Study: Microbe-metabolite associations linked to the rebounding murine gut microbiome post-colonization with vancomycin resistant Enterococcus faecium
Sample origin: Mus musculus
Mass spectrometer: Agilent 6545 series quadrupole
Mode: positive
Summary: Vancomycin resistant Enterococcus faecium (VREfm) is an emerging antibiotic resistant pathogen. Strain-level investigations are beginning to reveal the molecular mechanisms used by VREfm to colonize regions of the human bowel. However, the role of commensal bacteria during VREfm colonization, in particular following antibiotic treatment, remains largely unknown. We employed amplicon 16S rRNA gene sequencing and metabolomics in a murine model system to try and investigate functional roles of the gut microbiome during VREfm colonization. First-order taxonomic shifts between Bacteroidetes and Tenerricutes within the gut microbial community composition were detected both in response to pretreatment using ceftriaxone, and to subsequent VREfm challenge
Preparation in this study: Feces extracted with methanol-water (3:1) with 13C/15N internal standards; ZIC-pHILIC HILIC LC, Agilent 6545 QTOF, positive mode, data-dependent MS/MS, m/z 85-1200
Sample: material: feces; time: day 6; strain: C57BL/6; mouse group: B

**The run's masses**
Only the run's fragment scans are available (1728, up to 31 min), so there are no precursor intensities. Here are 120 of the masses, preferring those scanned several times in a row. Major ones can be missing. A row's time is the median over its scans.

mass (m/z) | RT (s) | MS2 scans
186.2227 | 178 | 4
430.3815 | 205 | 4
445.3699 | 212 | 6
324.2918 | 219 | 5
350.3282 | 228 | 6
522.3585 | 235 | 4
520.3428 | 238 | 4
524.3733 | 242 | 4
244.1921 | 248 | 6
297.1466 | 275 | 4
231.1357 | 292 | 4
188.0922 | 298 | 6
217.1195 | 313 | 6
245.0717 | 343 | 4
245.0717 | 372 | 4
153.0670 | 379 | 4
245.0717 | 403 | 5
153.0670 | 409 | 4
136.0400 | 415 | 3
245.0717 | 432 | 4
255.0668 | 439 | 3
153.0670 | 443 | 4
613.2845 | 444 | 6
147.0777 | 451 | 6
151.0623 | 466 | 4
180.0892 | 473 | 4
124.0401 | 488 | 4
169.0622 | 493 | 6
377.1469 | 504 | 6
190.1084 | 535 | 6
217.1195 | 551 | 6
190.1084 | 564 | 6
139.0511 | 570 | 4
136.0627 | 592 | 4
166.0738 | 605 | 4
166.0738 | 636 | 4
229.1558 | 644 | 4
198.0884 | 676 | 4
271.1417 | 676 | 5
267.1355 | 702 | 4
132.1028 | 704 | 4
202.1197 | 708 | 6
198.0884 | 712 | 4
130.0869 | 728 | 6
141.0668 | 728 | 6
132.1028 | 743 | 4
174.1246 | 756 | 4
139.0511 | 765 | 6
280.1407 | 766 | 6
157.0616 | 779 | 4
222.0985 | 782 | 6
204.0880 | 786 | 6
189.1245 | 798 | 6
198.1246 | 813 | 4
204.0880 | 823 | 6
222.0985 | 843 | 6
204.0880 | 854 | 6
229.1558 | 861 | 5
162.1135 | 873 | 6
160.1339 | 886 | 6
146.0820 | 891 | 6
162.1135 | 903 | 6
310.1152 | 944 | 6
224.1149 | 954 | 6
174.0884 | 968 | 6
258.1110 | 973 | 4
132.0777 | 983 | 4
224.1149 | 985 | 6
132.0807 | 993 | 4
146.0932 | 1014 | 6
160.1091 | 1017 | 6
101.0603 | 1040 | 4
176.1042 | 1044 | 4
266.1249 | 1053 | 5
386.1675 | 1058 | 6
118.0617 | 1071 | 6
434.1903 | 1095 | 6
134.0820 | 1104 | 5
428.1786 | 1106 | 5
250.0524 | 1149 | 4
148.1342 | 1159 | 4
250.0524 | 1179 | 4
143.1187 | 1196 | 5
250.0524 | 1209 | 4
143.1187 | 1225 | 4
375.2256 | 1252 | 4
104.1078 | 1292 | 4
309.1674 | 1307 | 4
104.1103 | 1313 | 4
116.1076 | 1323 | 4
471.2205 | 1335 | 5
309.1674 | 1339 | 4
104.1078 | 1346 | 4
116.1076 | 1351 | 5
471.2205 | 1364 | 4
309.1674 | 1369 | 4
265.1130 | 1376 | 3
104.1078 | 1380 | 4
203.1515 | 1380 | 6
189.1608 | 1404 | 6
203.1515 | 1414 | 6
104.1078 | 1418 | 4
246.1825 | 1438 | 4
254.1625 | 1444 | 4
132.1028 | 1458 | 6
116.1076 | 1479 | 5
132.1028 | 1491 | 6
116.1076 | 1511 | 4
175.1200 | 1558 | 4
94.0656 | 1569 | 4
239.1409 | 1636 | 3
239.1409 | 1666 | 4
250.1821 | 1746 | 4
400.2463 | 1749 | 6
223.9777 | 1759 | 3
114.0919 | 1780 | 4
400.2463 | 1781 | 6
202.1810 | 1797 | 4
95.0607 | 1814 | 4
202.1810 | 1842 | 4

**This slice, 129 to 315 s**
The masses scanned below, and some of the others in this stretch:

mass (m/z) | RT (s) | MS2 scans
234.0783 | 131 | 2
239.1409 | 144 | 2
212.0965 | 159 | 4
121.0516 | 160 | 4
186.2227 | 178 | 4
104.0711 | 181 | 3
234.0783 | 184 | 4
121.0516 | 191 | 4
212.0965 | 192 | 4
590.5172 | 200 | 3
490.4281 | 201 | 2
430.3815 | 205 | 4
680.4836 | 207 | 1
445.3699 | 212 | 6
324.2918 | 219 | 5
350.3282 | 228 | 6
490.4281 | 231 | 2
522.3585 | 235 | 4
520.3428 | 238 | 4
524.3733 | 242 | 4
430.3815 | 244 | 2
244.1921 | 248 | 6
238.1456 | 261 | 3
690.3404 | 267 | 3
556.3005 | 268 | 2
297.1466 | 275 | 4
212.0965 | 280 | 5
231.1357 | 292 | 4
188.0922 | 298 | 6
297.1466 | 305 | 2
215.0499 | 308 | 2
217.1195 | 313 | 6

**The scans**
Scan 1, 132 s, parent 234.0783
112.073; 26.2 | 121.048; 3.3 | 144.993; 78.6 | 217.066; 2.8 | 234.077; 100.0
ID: Assigned ions: 144.993 C3H6NaO3S+, 112.073 C4H11NNaO+. Likely formula C7H17NO4S ([M+Na]+, ion C7H17NNaO4S+). Estimated probability 0.87. Class: Organic sulfonic acids and derivatives.
Chance of each structure for C7H17NO4S [M+Na]+: C[N+](C)(CCO)CCCS(=O)(=O)[O-] 32%; not listed 68%

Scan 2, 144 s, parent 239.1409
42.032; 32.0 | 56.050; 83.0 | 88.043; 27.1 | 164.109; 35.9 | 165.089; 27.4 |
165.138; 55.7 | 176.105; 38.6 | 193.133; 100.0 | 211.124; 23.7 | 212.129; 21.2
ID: Likely formula C12H18N2O3 ([M+H]+, ion C12H19N2O3+). This scan alone may not settle the call. Estimated probability 0.75.

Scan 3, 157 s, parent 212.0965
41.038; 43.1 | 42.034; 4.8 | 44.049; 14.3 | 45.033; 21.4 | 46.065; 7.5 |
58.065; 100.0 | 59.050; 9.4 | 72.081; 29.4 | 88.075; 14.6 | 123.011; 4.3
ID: Assigned ions: 72.081 C4H10N+, 58.065 C3H8N+, 41.038 C3H5+. [M]+ of C7H18NO4S, probably C[N+](C)(CCO)CCCS(=O)(=O)[O-]. Estimated probability 0.81. Class: Organic sulfonic acids and derivatives.
Chance of each structure for C7H17NO4S [M]+: C[N+](C)(CCO)CCCS(=O)(=O)[O-] 81%; not listed 19%

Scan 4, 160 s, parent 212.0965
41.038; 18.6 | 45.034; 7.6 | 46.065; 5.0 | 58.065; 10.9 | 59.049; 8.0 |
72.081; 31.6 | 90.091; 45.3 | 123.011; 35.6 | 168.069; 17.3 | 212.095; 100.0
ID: Ion formula C7H18NO4S+; adduct and structure open. Estimated probability 1.00. Class: Organic sulfonic acids and derivatives.

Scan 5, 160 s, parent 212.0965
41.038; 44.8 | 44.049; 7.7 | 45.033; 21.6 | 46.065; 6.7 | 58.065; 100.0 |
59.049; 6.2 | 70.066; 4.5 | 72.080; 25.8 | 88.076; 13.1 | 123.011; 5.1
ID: Fragment formulas: 72.080 C4H10N+, 58.065 C3H8N+, 45.033 C2H5O+, 41.038 C3H5+. [M]+ of C7H18NO4S, probably C[N+](C)(CCO)CCCS(=O)(=O)[O-]. Estimated probability 0.81. Class: Organic sulfonic acids and derivatives.
Chance of each structure for C7H17NO4S [M]+: C[N+](C)(CCO)CCCS(=O)(=O)[O-] 81%; not listed 19%

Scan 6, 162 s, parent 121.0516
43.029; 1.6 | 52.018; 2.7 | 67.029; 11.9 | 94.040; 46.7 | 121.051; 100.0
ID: [M+H]+ of C5H4N4, probably Purine, c1ncc2nc[nH]c2n1. Estimated probability 0.86.
Chance of each structure for C5H4N4 [M+H]+: Purine, c1ncc2nc[nH]c2n1 86%; not listed 14%

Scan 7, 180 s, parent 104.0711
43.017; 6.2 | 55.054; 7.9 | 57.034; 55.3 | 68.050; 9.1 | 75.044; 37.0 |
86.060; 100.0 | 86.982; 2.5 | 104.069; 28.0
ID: Peaks explained: 86.060 C4H8NO+, 75.044 C3H7O2+, 57.034 C3H5O+. Tentatively 3-aminoisobutanoic acid, CC(CN)C(=O)O or a related isomer (C4H9NO2, [M+H]+). Estimated probability 0.66.
Chance of each structure for C4H9NO2 [M+H]+: 3-aminoisobutanoic acid, CC(CN)C(=O)O 38%; not listed 62%

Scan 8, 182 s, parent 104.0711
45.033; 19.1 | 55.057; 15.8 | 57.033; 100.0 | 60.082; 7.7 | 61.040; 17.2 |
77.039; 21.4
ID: Ion formula C4H10NO2+; adduct and structure open. This scan alone may not settle the call. Estimated probability 0.98.

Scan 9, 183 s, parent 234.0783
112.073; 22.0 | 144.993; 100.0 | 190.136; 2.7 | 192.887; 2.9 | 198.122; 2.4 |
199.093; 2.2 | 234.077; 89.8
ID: Likely formula C7H17NO4S ([M+Na]+, ion C7H17NNaO4S+). Estimated probability 0.87. Class: Organic sulfonic acids and derivatives.
Chance of each structure for C7H17NO4S [M+Na]+: C[N+](C)(CCO)CCCS(=O)(=O)[O-] 32%; not listed 68%

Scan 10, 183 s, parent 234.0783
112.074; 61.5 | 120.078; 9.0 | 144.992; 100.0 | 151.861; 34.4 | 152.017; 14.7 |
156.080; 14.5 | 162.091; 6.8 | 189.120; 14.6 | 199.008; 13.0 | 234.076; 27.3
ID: Likely formula C7H17NO4S ([M+Na]+, ion C7H17NNaO4S+). Estimated probability 0.91. Class: Organic sulfonic acids and derivatives. This scan alone may not settle the call.
Chance of each structure for C7H17NO4S [M+Na]+: C[N+](C)(CCO)CCCS(=O)(=O)[O-] 46%; not listed 54%

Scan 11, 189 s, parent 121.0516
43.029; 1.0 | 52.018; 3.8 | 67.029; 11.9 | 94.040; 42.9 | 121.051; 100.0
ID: [M+H]+ of C5H4N4, probably Purine, c1ncc2nc[nH]c2n1. Estimated probability 0.86.
Chance of each structure for C5H4N4 [M+H]+: Purine, c1ncc2nc[nH]c2n1 86%; not listed 14%

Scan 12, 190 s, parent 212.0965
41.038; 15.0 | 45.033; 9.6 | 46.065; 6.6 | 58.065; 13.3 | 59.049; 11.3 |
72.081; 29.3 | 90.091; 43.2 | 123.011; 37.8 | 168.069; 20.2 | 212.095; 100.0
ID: Ion formula C7H18NO4S+; adduct and structure open. Estimated probability 1.00. Class: Organic sulfonic acids and derivatives.

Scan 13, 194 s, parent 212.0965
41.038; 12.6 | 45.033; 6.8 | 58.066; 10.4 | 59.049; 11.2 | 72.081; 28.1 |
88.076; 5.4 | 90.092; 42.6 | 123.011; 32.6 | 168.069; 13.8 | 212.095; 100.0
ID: Ion formula C7H18NO4S+; adduct and structure open. Estimated probability 1.00. Class: Organic sulfonic acids and derivatives.

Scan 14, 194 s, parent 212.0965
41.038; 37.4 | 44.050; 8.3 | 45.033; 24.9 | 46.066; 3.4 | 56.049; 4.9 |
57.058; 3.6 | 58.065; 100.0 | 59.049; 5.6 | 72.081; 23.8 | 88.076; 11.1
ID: [M]+ of C7H18NO4S, probably C[N+](C)(CCO)CCCS(=O)(=O)[O-]. Estimated probability 0.81. Class: Organic sulfonic acids and derivatives.
Chance of each structure for C7H17NO4S [M]+: C[N+](C)(CCO)CCCS(=O)(=O)[O-] 81%; not listed 19%

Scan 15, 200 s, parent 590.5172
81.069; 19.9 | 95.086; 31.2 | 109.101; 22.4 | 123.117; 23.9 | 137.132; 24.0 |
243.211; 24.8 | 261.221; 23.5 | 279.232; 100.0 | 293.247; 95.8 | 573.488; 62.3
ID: Best ion formula, uncertain: C37H68NO4+. Estimated probability 0.67.
Chance of each structure for C37H64O4 [M+NH4]+: CCCCCC=CCC=CCCCCCCCC(=O)OC(C=CCC=CCCCCCC)CCCCCCC(=O)O 15%; CCCCCC=CCC=CC(CCCCCCC(=O)O)OC(=O)CCCCCCCC=CCC=CCCCCCC 9%; CCCCCC=CCC=CCCCCCCCC(=O)OC(C=CC=CCCCCCCCC(=O)OC)CCCCC (in silico) 3%; not listed 73%

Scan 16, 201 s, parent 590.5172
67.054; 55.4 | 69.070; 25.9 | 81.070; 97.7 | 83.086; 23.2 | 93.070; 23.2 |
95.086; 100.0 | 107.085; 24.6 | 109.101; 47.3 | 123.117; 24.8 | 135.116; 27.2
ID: Assigned ions: 95.086 C7H11+, 81.070 C6H9+, 67.054 C5H7+. Likely formula C37H64O4 ([M+NH4]+, ion C37H68NO4+). Estimated probability 0.82.

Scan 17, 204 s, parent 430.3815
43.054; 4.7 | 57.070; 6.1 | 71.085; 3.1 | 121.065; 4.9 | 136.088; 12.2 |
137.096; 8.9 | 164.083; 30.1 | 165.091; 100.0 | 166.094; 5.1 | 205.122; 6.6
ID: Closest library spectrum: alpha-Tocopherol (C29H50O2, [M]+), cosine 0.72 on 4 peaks; too weak to name it. Formula: undetermined. Low-mass fragments fit 165.091 C10H13O2+, 137.096 C9H13O+, 57.070 C4H9+.

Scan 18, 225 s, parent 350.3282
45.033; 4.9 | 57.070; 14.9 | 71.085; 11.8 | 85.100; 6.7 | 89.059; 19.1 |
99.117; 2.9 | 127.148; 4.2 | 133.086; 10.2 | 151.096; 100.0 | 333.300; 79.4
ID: Tentatively 2-[2-(2-tridecoxyethoxy)ethoxy]ethanol, CCCCCCCCCCCCCOCCOCCOCCO or a related isomer (C19H40O4, [M+NH4]+). Estimated probability 0.51.
Chance of each structure for C19H40O4 [M+NH4]+: 2-[2-(2-tridecoxyethoxy)ethoxy]ethanol, CCCCCCCCCCCCCOCCOCCOCCO 35%; 2-[2-[2-(11-methyldodecoxy)ethoxy]ethoxy]ethanol, CC(C)CCCCCCCCCCOCCOCCOCCO 5%; not listed 60%

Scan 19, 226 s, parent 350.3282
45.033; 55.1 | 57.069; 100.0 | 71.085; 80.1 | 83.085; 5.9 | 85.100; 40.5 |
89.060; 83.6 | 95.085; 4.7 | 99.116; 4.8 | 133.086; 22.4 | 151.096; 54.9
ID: Peaks explained: 71.085 C5H11+, 57.069 C4H9+, 45.033 C2H5O+. Tentatively 2-[2-(2-tridecoxyethoxy)ethoxy]ethanol, CCCCCCCCCCCCCOCCOCCOCCO or a related isomer (C19H40O4, [M+NH4]+). Estimated probability 0.55. Class: Organooxygen compounds.

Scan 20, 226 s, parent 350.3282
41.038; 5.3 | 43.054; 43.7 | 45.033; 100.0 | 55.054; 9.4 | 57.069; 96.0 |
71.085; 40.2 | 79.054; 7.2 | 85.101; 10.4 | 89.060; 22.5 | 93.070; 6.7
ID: Best ion formula, uncertain: C19H44NO4+. Estimated probability 0.61.
Chance of each structure for C19H40O4 [M+NH4]+: 2-[2-(2-tridecoxyethoxy)ethoxy]ethanol, CCCCCCCCCCCCCOCCOCCOCCO 21%; not listed 79%

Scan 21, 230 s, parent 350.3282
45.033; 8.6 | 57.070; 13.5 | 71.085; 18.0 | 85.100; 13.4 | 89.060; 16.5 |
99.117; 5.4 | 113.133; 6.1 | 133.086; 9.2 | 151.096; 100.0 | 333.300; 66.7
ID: Peaks explained: 333.300 C19H41O4+, 151.096 C6H15O4+. Tentatively 2-[2-(2-tridecoxyethoxy)ethoxy]ethanol, CCCCCCCCCCCCCOCCOCCOCCO or a related isomer (C19H40O4, [M+NH4]+). Estimated probability 0.51.
Chance of each structure for C19H40O4 [M+NH4]+: 2-[2-(2-tridecoxyethoxy)ethoxy]ethanol, CCCCCCCCCCCCCOCCOCCOCCO 35%; 2-[2-[2-(11-methyldodecoxy)ethoxy]ethoxy]ethanol, CC(C)CCCCCCCCCCOCCOCCOCCO 5%; not listed 60%

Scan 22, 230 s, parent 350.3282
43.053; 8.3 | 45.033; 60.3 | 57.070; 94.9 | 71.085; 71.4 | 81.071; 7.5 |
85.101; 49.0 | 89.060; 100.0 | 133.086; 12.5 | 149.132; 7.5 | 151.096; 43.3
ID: Tentatively 2-[2-(2-tridecoxyethoxy)ethoxy]ethanol, CCCCCCCCCCCCCOCCOCCOCCO or a related isomer (C19H40O4, [M+NH4]+). Estimated probability 0.54. Class: Organooxygen compounds.

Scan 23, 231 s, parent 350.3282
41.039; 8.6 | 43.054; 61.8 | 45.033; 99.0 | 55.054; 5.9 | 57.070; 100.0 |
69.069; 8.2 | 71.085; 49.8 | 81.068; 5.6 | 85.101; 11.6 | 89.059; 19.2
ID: Assigned product ions: 71.085 C5H11+, 57.070 C4H9+, 45.033 C2H5O+, 43.054 C3H7+. Best ion formula, uncertain: C19H44NO4+. Estimated probability 0.61.
Chance of each structure for C19H40O4 [M+NH4]+: 2-[2-(2-tridecoxyethoxy)ethoxy]ethanol, CCCCCCCCCCCCCOCCOCCOCCO 21%; not listed 79%

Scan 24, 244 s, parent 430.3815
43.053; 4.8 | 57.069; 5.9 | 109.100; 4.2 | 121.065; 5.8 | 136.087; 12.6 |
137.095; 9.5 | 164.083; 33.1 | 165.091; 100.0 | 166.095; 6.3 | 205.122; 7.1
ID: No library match. Formula: undetermined. Low-mass fragments fit 136.087 C7H10N3+, 121.065 C8H9O+, 57.069 C4H9+.

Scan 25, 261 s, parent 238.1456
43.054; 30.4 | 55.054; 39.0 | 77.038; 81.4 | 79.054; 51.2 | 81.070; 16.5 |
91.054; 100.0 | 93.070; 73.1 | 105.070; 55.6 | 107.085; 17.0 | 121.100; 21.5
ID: Assigned ions: 93.070 C7H9+, 91.054 C7H7+, 77.038 C6H5+. Best ion formula, uncertain: C13H20NO3+. Estimated probability 0.53.

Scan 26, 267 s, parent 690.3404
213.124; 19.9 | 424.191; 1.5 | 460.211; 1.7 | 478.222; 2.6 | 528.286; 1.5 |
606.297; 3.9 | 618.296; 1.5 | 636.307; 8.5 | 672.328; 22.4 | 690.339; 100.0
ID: Likely formula C30H51N5O11S ([M+H]+, ion C30H52N5O11S+). This scan alone may not settle the call. Estimated probability 0.84.
Chance of each structure for C30H51N5O11S [M+H]+: CSCCC(NCC(=O)C(O)C(O)C(O)CO)C(=O)NC(C)C(=O)NC(CC(C)C)C(=O)N1CCCC1C(=O)N1CCCC1C(=O)O (in silico) 16%; not listed 84%

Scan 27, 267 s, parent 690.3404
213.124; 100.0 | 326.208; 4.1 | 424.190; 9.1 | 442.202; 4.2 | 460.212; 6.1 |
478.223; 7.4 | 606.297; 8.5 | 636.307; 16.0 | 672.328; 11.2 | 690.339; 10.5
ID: Likely formula C30H51N5O11S ([M+H]+, ion C30H52N5O11S+). This scan alone may not settle the call. Estimated probability 0.85.
Chance of each structure for C30H51N5O11S [M+H]+: CSCCC(NCC(=O)C(O)C(O)C(O)CO)C(=O)NC(C)C(=O)NC(CC(C)C)C(=O)N1CCCC1C(=O)N1CCCC1C(=O)O (in silico) 16%; not listed 84%

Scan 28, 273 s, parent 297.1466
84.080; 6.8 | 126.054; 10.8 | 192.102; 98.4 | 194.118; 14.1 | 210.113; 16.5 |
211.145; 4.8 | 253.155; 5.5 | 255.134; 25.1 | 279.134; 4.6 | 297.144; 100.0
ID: Likely formula C14H20N2O5 ([M+H]+, ion C14H21N2O5+). Estimated probability 0.97. Class: Carboxylic acids and derivatives.
Chance of each structure for C14H20N2O5 [M+H]+: CC(=O)NC(CCCCn1cc(O)c(=O)cc1C)C(=O)O (in silico) 7%; CC(=O)NC(CCCCn1ccc(=O)c(O)c1C)C(=O)O (in silico) 5%; CC(=O)NC(CCCCNCC(=O)c1ccco1)C(=O)O (in silico) 4%; not listed 84%

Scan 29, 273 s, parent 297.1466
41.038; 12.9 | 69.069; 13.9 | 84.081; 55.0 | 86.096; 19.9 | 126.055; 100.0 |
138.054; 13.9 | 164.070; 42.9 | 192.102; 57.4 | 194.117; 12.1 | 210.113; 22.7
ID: Best ion formula, uncertain: C14H21N2O5+. Estimated probability 0.69. Class: Carboxylic acids and derivatives.
Chance of each structure for C14H20N2O5 [M+H]+: CC(=O)NC(CCCCn1cc(O)c(=O)cc1C)C(=O)O (in silico) 9%; CC(=O)NC(CCCCn1ccc(=O)c(O)c1C)C(=O)O (in silico) 7%; not listed 84%

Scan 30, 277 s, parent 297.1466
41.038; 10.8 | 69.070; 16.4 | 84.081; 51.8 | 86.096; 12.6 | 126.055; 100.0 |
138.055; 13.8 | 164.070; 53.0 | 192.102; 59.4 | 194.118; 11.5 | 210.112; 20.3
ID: Best ion formula, uncertain: C14H21N2O5+. Estimated probability 0.69. Class: Carboxylic acids and derivatives.
Chance of each structure for C14H20N2O5 [M+H]+: CC(=O)NC(CCCCn1cc(O)c(=O)cc1C)C(=O)O (in silico) 9%; CC(=O)NC(CCCCn1ccc(=O)c(O)c1C)C(=O)O (in silico) 7%; not listed 84%

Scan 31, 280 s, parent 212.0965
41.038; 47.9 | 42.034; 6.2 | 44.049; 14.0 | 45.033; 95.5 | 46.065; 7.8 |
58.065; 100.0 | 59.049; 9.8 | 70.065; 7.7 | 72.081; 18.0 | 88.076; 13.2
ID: [M]+ of C7H18NO4S, probably C[N+](C)(CCO)CCCS(=O)(=O)[O-]. Estimated probability 0.81. Class: Organic sulfonic acids and derivatives.
Chance of each structure for C7H17NO4S [M]+: C[N+](C)(CCO)CCCS(=O)(=O)[O-] 81%; not listed 19%

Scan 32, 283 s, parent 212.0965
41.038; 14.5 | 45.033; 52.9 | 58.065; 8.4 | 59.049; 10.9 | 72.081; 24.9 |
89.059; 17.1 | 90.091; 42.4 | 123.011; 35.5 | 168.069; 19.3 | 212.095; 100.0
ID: Ion formula C7H18NO4S+; adduct and structure open. Estimated probability 1.00. Class: Organic sulfonic acids and derivatives.

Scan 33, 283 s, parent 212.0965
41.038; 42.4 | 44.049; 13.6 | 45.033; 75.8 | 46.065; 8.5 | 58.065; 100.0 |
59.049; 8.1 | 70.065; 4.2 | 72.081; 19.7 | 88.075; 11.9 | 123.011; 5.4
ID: [M]+ of C7H18NO4S, probably C[N+](C)(CCO)CCCS(=O)(=O)[O-]. Estimated probability 0.81. Class: Organic sulfonic acids and derivatives.
Chance of each structure for C7H17NO4S [M]+: C[N+](C)(CCO)CCCS(=O)(=O)[O-] 81%; not listed 19%

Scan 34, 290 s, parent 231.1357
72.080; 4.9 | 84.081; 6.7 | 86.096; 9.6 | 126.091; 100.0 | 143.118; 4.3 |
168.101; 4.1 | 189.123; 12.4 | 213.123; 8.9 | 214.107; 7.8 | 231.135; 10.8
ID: Tentatively N,N'-Diacetyl-lysine, CC(=O)NCCCCC(NC(C)=O)C(=O)O or a related isomer (C10H18N2O4, [M+H]+). Estimated probability 0.52. Class: Carboxylic acids and derivatives.
Chance of each structure for C10H18N2O4 [M+H]+: N,N'-Diacetyl-lysine, CC(=O)NCCCCC(NC(C)=O)C(=O)O 47%; not listed 53%

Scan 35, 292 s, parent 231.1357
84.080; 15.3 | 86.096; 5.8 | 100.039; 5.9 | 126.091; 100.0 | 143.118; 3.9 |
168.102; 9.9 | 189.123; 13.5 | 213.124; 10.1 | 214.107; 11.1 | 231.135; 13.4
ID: Assigned ions: 214.107 C10H16NO4+, 213.124 C10H17N2O3+, 189.123 C8H17N2O3+, 168.102 C9H14NO2+, 126.091 C7H12NO+, 84.080 C5H10N+. Tentatively N,N'-Diacetyl-lysine, CC(=O)NCCCCC(NC(C)=O)C(=O)O or a related isomer (C10H18N2O4, [M+H]+). Estimated probability 0.52. Class: Carboxylic acids and derivatives.
Chance of each structure for C10H18N2O4 [M+H]+: N,N'-Diacetyl-lysine, CC(=O)NCCCCC(NC(C)=O)C(=O)O 47%; not listed 53%

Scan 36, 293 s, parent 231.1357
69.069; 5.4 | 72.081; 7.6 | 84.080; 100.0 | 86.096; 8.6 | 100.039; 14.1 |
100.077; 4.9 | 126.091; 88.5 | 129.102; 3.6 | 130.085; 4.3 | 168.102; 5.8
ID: [M+H]+ of C10H18N2O4, probably N,N'-Diacetyl-lysine, CC(=O)NCCCCC(NC(C)=O)C(=O)O. Estimated probability 0.75. Class: Carboxylic acids and derivatives.
Chance of each structure for C10H18N2O4 [M+H]+: N,N'-Diacetyl-lysine, CC(=O)NCCCCC(NC(C)=O)C(=O)O 75%; not listed 25%

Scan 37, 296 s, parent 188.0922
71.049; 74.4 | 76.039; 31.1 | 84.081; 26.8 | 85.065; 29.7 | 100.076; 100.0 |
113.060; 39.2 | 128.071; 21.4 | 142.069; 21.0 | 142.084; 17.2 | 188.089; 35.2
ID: Likely formula C8H13NO4 ([M+H]+, ion C8H14NO4+). This scan alone may not settle the call. Estimated probability 0.78.

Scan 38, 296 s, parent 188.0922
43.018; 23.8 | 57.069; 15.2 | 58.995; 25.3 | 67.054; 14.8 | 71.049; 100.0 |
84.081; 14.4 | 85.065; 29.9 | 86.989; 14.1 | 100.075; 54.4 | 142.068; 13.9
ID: Likely formula C8H13NO4 ([M+H]+, ion C8H14NO4+). This scan alone may not settle the call. Estimated probability 0.78.

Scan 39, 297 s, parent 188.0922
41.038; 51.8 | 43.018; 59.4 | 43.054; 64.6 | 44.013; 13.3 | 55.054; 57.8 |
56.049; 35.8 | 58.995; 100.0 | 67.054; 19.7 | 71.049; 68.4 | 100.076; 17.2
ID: Fragments: 71.049 C4H7O+, 55.054 C4H7+, 43.054 C3H7+, 43.018 C2H3O+. Likely formula C8H13NO4 ([M+H]+, ion C8H14NO4+). Estimated probability 0.84.

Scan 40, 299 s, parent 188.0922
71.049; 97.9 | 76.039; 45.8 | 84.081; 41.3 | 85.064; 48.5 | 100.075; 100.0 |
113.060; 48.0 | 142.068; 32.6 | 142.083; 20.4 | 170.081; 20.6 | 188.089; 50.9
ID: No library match. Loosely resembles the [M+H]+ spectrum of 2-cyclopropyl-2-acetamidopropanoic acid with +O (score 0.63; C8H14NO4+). Tentative formulas, best first: C8H14NO4+ 0.86. Losses from the precursor: H2O to 170.081, C2H5NO2 to 113.060. Low-mass fragments fit 113.060 C6H9O2+, 100.075 C5H10NO+, 85.064 C5H9O+, 76.039 C2H6NO2+, 71.049 C4H7O+.

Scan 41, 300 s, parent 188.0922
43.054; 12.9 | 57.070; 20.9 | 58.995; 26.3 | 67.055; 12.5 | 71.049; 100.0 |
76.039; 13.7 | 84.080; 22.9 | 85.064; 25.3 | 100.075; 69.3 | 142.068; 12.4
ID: Likely formula C8H13NO4 ([M+H]+, ion C8H14NO4+). This scan alone may not settle the call. Estimated probability 0.77.

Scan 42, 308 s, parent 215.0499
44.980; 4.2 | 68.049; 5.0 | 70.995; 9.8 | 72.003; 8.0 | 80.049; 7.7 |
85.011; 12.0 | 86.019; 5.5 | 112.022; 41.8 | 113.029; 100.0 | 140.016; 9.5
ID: Tentatively 2-[[2-(4-methyl-1,3-thiazol-5-yl)acetyl]amino]acetic acid, Cc1ncsc1CC(=O)NCC(=O)O or a related isomer (C8H10N2O3S, [M+H]+). Estimated probability 0.51. Class: Carboxylic acids and derivatives.
Chance of each structure for C8H10N2O3S [M+H]+: 2-[[2-(4-methyl-1,3-thiazol-5-yl)acetyl]amino]acetic acid, Cc1ncsc1CC(=O)NCC(=O)O 42%; not listed 58%

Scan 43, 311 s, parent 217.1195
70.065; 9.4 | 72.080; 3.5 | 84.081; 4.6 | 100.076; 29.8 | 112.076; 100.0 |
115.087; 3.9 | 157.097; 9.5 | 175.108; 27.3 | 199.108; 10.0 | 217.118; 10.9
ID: [M+H]+ of C9H16N2O4. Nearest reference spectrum 2,5-Bis(acetylamino)pentanoic acid, CC(=O)NCCCC(NC(C)=O)C(=O)O; the fit is partial, so an isomer is as likely. Belongs to Organic acids and derivatives > Carboxylic acids and derivatives.

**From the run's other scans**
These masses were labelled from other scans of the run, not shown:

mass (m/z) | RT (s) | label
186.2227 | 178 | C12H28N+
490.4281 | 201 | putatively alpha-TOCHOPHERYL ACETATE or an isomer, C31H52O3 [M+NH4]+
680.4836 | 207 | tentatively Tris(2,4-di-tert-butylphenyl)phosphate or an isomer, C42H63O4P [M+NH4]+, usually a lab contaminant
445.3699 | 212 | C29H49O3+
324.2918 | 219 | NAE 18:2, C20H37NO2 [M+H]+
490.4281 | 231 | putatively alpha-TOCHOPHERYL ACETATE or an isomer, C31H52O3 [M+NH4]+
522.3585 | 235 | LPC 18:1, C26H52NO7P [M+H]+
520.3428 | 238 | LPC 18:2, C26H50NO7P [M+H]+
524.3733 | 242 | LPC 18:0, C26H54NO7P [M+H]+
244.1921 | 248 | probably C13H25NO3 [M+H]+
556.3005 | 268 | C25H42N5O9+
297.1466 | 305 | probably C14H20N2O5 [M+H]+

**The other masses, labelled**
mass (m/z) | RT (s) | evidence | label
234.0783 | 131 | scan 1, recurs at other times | probably C7H17NO4S [M+Na]+ (perhaps background, or a peak's tail)
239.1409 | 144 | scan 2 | probably C12H18N2O3 [M+H]+
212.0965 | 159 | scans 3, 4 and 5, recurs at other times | likely C[N+](C)(CCO)CCCS(=O)(=O)[O-], C7H18NO4S [M]+, usually a lab contaminant (perhaps background, or a peak's tail)
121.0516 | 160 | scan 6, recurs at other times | likely Purine, C5H4N4 [M+H]+ (perhaps background, or a peak's tail)
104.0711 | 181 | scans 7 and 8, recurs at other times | tentatively 3-aminoisobutanoic acid or an isomer, C4H9NO2 [M+H]+ (perhaps background, or a peak's tail)
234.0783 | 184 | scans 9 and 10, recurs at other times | probably C7H17NO4S [M+Na]+ (perhaps background, or a peak's tail)
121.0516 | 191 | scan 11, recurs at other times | likely Purine, C5H4N4 [M+H]+ (perhaps background, or a peak's tail)
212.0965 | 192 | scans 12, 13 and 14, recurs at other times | likely C[N+](C)(CCO)CCCS(=O)(=O)[O-], C7H18NO4S [M]+, usually a lab contaminant (perhaps background, or a peak's tail)
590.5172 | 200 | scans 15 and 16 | probably C37H64O4 [M+NH4]+
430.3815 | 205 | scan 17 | unassigned
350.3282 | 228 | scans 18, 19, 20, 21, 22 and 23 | tentatively 2-[2-(2-tridecoxyethoxy)ethoxy]ethanol or an isomer, C19H40O4 [M+NH4]+, usually a lab contaminant
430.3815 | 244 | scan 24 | unassigned
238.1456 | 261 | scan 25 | tentatively C13H20NO3+
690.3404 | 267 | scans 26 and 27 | probably C30H51N5O11S [M+H]+
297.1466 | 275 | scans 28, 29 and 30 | probably C14H20N2O5 [M+H]+
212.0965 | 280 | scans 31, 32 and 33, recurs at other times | likely C[N+](C)(CCO)CCCS(=O)(=O)[O-], C7H18NO4S [M]+, usually a lab contaminant (perhaps background, or a peak's tail)
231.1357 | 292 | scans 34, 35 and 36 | likely N,N'-Diacetyl-lysine, C10H18N2O4 [M+H]+
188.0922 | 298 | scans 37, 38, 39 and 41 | probably C8H13NO4 [M+H]+
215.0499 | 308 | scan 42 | tentatively 2-[[2-(4-methyl-1,3-thiazol-5-yl)acetyl]amino]acetic acid or an isomer, C8H10N2O3S [M+H]+
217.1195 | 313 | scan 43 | tentatively 2,5-Bis(acetylamino)pentanoic acid or an isomer, C9H16N2O4 [M+H]+